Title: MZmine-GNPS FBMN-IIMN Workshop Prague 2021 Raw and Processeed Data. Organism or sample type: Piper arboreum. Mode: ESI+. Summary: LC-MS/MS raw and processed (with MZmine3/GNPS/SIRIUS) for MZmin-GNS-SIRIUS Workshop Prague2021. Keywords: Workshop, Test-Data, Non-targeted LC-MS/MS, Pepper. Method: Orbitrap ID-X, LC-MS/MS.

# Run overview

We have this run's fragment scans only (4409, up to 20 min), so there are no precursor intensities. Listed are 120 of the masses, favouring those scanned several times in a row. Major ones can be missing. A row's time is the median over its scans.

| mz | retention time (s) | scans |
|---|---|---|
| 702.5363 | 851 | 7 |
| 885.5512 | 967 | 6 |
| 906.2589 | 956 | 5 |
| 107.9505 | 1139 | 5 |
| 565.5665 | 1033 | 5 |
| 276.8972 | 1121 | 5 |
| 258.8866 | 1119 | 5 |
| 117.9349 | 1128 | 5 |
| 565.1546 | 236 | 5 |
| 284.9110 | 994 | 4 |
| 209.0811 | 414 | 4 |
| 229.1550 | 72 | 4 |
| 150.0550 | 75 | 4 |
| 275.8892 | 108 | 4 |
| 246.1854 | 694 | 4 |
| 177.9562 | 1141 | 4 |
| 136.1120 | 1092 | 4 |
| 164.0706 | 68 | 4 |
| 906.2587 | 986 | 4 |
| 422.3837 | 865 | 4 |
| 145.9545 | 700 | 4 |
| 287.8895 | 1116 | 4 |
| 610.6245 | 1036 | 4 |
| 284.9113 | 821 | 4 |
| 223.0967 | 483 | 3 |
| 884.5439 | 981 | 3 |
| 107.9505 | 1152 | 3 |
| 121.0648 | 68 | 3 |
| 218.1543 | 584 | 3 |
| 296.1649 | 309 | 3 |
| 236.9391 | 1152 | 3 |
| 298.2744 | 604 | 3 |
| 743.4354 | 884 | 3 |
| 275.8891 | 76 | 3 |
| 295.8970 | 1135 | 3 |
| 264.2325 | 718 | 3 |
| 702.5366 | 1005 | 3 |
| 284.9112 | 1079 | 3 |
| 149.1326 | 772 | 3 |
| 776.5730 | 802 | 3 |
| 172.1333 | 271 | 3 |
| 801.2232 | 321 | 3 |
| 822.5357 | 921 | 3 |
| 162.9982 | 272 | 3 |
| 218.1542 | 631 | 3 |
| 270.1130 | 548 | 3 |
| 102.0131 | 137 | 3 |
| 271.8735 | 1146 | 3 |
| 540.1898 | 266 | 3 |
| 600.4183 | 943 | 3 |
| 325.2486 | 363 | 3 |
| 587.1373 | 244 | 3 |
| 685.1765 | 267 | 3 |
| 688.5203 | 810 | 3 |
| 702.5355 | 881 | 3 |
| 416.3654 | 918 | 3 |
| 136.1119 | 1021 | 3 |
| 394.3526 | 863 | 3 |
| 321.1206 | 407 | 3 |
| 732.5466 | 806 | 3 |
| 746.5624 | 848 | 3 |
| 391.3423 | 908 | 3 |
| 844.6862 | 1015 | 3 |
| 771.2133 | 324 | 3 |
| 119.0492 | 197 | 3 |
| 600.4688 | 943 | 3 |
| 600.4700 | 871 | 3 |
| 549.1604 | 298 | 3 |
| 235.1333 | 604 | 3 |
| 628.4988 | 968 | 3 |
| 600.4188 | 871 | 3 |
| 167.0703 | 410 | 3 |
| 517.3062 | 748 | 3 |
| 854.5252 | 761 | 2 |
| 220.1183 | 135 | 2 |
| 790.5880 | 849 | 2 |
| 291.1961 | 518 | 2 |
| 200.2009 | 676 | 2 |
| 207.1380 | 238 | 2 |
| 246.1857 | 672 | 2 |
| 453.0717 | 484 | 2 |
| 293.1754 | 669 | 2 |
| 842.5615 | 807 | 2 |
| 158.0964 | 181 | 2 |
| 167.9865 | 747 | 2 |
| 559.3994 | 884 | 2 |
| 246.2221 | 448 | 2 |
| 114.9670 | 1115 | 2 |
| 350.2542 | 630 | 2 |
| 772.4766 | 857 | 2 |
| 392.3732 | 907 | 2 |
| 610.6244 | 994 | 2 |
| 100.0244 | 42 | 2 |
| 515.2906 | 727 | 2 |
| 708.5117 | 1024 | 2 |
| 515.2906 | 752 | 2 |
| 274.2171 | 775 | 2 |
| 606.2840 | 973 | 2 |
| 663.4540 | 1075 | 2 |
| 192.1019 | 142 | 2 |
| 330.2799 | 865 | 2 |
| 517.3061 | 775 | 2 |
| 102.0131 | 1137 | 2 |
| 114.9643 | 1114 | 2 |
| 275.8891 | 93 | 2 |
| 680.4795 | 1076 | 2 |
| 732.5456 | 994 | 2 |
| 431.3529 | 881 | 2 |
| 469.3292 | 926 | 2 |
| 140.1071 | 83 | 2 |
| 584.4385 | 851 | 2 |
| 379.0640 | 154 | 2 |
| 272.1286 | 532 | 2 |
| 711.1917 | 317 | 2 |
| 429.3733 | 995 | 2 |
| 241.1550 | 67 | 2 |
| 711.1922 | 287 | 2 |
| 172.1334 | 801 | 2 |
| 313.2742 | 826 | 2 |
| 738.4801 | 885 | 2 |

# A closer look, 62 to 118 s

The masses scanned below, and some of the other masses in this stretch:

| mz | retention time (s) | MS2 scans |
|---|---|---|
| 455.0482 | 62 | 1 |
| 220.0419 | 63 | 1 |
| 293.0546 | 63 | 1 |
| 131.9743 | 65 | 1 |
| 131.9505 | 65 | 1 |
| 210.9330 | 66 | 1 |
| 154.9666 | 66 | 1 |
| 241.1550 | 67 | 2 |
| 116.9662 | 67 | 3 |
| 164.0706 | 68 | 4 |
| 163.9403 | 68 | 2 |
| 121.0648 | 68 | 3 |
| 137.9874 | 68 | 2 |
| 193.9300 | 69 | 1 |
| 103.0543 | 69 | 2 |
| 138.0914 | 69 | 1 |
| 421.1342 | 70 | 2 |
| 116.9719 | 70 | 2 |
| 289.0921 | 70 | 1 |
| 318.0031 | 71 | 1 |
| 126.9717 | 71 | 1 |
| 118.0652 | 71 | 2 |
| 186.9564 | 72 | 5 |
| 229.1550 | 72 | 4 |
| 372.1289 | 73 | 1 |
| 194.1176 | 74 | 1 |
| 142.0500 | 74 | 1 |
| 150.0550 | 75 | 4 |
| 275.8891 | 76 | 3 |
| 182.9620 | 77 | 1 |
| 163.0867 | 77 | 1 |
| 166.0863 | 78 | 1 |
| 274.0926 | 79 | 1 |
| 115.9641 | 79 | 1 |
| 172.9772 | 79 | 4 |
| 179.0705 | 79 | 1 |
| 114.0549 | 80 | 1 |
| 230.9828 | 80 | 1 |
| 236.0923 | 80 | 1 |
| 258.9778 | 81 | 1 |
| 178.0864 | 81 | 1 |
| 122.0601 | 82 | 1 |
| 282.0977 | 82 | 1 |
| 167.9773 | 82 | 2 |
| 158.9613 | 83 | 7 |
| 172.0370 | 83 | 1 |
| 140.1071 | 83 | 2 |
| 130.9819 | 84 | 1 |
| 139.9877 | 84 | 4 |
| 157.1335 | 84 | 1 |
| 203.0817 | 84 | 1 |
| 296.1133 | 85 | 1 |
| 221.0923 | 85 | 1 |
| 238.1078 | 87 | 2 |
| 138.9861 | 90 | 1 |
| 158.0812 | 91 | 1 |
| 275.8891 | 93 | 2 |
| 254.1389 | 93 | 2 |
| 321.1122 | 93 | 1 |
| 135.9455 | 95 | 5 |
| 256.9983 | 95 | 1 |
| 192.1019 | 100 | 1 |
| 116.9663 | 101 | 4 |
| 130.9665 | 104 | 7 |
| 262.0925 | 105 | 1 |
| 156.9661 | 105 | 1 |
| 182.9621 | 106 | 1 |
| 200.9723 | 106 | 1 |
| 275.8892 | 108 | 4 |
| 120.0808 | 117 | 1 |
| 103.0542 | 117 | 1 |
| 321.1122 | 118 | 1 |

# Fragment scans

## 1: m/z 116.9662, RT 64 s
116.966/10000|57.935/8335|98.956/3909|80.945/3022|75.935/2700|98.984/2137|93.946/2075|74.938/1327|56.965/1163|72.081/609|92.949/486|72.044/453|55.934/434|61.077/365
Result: Likely inorganic or metal-containing ion. (p = 0.80)

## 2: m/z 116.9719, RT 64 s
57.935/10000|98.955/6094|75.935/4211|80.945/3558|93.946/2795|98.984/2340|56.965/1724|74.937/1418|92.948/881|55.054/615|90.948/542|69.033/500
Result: Likely inorganic or metal-containing ion. (p = 0.80)

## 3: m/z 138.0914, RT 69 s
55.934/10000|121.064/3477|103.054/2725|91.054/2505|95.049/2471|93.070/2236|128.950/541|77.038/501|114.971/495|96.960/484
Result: Mass differences fit NH3 to 121.064, H2O + NH3 to 103.054, CH3NO to 93.070. Assigned ions: 121.064 C8H9O+, 103.054 C8H7+, 95.049 C6H7O+, 91.054 C7H7+. The ion is C8H12NO+. (p = 1.00) Likely class: Benzene and substituted derivatives.

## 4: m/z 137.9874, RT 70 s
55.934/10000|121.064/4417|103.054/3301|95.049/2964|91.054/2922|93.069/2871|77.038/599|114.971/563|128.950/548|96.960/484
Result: Unknown.

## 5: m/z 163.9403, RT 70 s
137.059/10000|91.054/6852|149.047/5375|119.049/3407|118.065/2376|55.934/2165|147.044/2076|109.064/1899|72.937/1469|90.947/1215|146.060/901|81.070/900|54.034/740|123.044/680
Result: Likely inorganic or metal-containing ion. A better scan would help confirm this. (p = 0.78)

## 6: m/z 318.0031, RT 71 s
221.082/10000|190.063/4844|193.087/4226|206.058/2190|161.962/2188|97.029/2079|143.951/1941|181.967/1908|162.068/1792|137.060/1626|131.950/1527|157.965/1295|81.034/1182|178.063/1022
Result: Fragments with one fitting formula: 137.060 C8H9O2+, 97.029 C5H5O2+, 81.034 C5H5O+.

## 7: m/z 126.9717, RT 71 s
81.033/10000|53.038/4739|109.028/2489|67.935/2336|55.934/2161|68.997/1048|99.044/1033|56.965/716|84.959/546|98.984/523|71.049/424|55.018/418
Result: Reads as iron adduct ion (FeC3H5NO+). A better scan would help confirm this. (p = 0.95)

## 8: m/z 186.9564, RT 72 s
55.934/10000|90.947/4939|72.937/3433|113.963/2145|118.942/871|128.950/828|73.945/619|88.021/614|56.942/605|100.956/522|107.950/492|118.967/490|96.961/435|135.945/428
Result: Likely inorganic or metal-containing ion. (p = 0.80)

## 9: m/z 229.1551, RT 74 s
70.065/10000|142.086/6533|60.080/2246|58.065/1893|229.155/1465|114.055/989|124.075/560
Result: Assigned ions: 142.086 C7H12NO2+, 124.075 C7H10NO+, 114.055 C5H8NO2+, 70.065 C4H8N+, 60.080 C3H10N+, 58.065 C3H8N+. [M]+ of C11H21N2O3; best candidate, uncertain: Tmap, CC(C(=O)N1CCCC1C(=O)[O-])[N+](C)(C)C. (p = 0.69). Likely class: Carboxylic acids and derivatives.
Chance of each structure for C11H20N2O3 [M]+:
Tmap, CC(C(=O)N1CCCC1C(=O)[O-])[N+](C)(C)C: 69%
not listed: 31%

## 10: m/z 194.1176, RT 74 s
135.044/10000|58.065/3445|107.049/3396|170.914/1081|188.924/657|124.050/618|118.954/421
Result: Mass differences fit C3H9N to 135.044. Assigned ions: 135.044 C8H7O2+, 107.049 C7H7O+, 58.065 C3H8N+. [M]+ of C11H16NO2; a weak lead is (4-carboxyphenyl)methyl-trimethylazanium, C[N+](C)(C)Cc1ccc(C(=O)O)cc1 or something close to it. (p = 0.52).
Chance of each structure for C11H16NO2 [M]+:
(4-carboxyphenyl)methyl-trimethylazanium, C[N+](C)(C)Cc1ccc(C(=O)O)cc1: 45%
(3-carboxyphenyl)methyl-trimethylazanium, C[N+](C)(C)Cc1cccc(C(=O)O)c1: 6%
not listed: 49%

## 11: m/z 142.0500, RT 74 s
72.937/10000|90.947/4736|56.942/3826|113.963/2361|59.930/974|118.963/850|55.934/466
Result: Ion formula probably C6H8NO3+. Possibly formed in the source. Much of the strong signal is not assigned to this ion.

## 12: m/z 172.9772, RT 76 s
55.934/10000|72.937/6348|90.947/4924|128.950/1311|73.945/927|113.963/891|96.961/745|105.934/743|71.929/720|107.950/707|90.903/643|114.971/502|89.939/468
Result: Likely inorganic or metal-containing ion. (p = 0.80)

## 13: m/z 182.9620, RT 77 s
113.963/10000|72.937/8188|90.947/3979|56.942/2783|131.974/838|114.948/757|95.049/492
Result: Likely inorganic or metal-containing ion. (p = 0.80)

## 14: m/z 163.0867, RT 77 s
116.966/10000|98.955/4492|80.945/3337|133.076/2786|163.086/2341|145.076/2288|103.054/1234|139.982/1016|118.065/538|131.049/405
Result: Mass differences fit H2O to 145.076, CH2O to 133.076. Fragment formulas: 145.076 C9H9N2+, 133.076 C8H9N2+. Ion formula probably C9H11N2O+. Much of the strong signal is not assigned to this ion.

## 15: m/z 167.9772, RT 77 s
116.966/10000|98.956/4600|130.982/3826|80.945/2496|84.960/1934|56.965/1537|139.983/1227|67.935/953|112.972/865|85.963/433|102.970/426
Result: Likely inorganic or metal-containing ion. (p = 0.80)

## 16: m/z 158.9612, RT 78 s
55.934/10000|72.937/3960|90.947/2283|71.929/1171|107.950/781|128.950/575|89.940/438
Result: Likely inorganic or metal-containing ion. (p = 0.80)

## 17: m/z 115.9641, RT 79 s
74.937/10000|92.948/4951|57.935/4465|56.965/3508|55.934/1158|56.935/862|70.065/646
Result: Likely inorganic or metal-containing ion. (p = 0.80)

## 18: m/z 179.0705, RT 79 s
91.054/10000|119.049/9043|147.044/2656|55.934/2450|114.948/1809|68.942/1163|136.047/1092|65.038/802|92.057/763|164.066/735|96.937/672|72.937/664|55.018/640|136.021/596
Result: Mass differences fit CH4O to 147.044, C2H4O2 to 119.049. Ion formula probably C10H11O3+. The call may need more than this one scan. (p = 0.66)

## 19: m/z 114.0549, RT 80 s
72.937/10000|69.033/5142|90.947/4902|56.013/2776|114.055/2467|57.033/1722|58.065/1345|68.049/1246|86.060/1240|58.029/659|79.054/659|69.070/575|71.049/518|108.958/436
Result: Mass differences fit CO to 86.060, CH3NO to 69.033, CH2O2 to 68.049. Fragments: 69.033 C4H5O+, 56.013 C2H2NO+. Ion formula probably C5H8NO2+.

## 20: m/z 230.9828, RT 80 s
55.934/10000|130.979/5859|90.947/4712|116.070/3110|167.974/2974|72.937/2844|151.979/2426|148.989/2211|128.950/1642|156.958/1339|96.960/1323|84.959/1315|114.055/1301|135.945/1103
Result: Likely inorganic or metal-containing ion. (p = 0.80)

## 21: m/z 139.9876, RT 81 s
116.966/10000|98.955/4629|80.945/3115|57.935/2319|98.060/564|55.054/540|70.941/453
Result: Likely inorganic or metal-containing ion. (p = 0.80)

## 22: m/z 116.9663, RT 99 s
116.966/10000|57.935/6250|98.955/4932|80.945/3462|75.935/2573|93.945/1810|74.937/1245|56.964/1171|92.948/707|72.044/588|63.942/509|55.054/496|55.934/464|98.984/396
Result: Likely inorganic or metal-containing ion. (p = 0.80)

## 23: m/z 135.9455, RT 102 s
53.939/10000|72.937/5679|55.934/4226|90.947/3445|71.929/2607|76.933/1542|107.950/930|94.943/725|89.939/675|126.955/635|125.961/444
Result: Likely inorganic or metal-containing ion. (p = 0.80)

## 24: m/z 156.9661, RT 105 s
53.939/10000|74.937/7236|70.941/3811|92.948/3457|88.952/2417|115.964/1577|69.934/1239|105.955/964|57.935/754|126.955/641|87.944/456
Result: Likely inorganic or metal-containing ion. (p = 0.80)

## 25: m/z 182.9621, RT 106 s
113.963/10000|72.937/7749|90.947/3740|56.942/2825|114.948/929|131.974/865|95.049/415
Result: Likely inorganic or metal-containing ion. (p = 0.80)

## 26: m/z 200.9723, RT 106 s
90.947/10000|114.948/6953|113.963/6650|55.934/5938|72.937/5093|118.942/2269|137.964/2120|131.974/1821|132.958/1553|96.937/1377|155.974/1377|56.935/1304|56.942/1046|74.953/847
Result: Likely inorganic or metal-containing ion. (p = 0.80)

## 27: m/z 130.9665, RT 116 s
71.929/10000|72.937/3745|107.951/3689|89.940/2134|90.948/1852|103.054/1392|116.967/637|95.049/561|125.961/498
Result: Likely inorganic or metal-containing ion. (p = 0.80)

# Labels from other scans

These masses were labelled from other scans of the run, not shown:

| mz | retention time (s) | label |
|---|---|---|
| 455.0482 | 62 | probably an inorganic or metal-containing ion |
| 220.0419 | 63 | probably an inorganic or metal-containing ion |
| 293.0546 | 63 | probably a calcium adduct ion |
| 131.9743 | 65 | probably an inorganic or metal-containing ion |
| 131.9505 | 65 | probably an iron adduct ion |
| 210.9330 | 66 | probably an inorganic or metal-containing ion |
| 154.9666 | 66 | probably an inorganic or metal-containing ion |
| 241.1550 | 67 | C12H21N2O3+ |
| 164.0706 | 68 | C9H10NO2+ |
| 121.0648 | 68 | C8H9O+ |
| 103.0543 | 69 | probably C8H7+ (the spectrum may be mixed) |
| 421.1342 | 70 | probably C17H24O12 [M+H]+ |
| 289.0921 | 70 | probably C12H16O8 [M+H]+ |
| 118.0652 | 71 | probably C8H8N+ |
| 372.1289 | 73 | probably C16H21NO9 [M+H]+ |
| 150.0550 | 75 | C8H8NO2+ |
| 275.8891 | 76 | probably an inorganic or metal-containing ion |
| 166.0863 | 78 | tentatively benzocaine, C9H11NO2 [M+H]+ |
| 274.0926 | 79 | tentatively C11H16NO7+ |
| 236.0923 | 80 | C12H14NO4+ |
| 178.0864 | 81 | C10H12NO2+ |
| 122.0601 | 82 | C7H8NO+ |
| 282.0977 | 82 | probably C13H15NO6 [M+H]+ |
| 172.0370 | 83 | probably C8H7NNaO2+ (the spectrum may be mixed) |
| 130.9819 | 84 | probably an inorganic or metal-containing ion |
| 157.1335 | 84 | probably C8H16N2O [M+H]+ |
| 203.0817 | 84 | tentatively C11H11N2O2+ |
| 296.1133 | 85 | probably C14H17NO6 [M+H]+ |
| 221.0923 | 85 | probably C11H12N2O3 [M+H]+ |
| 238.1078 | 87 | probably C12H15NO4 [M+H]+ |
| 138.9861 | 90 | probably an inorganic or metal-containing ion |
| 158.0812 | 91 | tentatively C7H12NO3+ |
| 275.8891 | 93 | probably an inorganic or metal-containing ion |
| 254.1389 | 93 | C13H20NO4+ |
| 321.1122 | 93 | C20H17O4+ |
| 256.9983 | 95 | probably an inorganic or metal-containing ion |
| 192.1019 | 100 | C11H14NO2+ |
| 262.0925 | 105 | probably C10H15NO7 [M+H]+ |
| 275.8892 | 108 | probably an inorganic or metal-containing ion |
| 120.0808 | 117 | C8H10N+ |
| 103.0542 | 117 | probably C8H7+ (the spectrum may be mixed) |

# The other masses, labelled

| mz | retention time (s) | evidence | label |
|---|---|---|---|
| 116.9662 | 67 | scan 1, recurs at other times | probably an inorganic or metal-containing ion (perhaps background, or a peak's tail) |
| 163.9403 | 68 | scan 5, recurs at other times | probably an inorganic or metal-containing ion (perhaps background, or a peak's tail) |
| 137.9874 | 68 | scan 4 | unlabelled |
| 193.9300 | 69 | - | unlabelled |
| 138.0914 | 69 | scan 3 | C8H12NO+ |
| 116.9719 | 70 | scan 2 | probably an inorganic or metal-containing ion |
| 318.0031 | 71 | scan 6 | unlabelled |
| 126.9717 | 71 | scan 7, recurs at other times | probably an iron adduct ion (perhaps background, or a peak's tail) |
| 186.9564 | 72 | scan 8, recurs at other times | probably an inorganic or metal-containing ion (perhaps background, or a peak's tail) |
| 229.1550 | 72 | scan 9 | tentatively Tmap, C11H21N2O3 [M]+ |
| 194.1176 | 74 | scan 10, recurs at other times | tentatively (4-carboxyphenyl)methyl-trimethylazanium or an isomer, C11H16NO2 [M]+, usually a lab contaminant (perhaps background, or a peak's tail) |
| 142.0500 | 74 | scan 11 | tentatively C6H8NO3+ (the spectrum may be mixed) |
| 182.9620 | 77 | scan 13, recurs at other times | probably an inorganic or metal-containing ion (perhaps background, or a peak's tail) |
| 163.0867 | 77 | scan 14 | tentatively C9H11N2O+ (the spectrum may be mixed) |
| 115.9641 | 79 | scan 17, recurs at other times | probably an inorganic or metal-containing ion (perhaps background, or a peak's tail) |
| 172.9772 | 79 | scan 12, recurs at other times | probably an inorganic or metal-containing ion (perhaps background, or a peak's tail) |
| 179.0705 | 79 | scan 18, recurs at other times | tentatively C10H11O3+ (perhaps background, or a peak's tail) |
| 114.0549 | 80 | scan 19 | tentatively C5H8NO2+ |
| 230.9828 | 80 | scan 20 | probably an inorganic or metal-containing ion |
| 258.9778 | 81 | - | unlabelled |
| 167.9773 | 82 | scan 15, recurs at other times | probably an inorganic or metal-containing ion (perhaps background, or a peak's tail) |
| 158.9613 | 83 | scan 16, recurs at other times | probably an inorganic or metal-containing ion (perhaps background, or a peak's tail) |
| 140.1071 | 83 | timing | probably [M+H-NH3]+ of the molecule that gives 157.1335 (C8H16N2O) |
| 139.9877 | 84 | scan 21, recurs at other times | probably an inorganic or metal-containing ion (perhaps background, or a peak's tail) |
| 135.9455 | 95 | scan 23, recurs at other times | probably an inorganic or metal-containing ion (perhaps background, or a peak's tail) |
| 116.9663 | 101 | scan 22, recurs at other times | probably an inorganic or metal-containing ion (perhaps background, or a peak's tail) |
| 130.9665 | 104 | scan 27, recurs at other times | probably an inorganic or metal-containing ion (perhaps background, or a peak's tail) |
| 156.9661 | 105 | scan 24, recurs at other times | probably an inorganic or metal-containing ion (perhaps background, or a peak's tail) |
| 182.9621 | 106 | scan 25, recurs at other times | probably an inorganic or metal-containing ion (perhaps background, or a peak's tail) |
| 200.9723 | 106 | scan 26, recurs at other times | probably an inorganic or metal-containing ion (perhaps background, or a peak's tail) |
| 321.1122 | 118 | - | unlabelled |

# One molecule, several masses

- At 84 s, 2 masses probably come from one molecule, C8H16N2O: 157.1335 [M+H]+ and 140.1071 [M+H-NH3]+.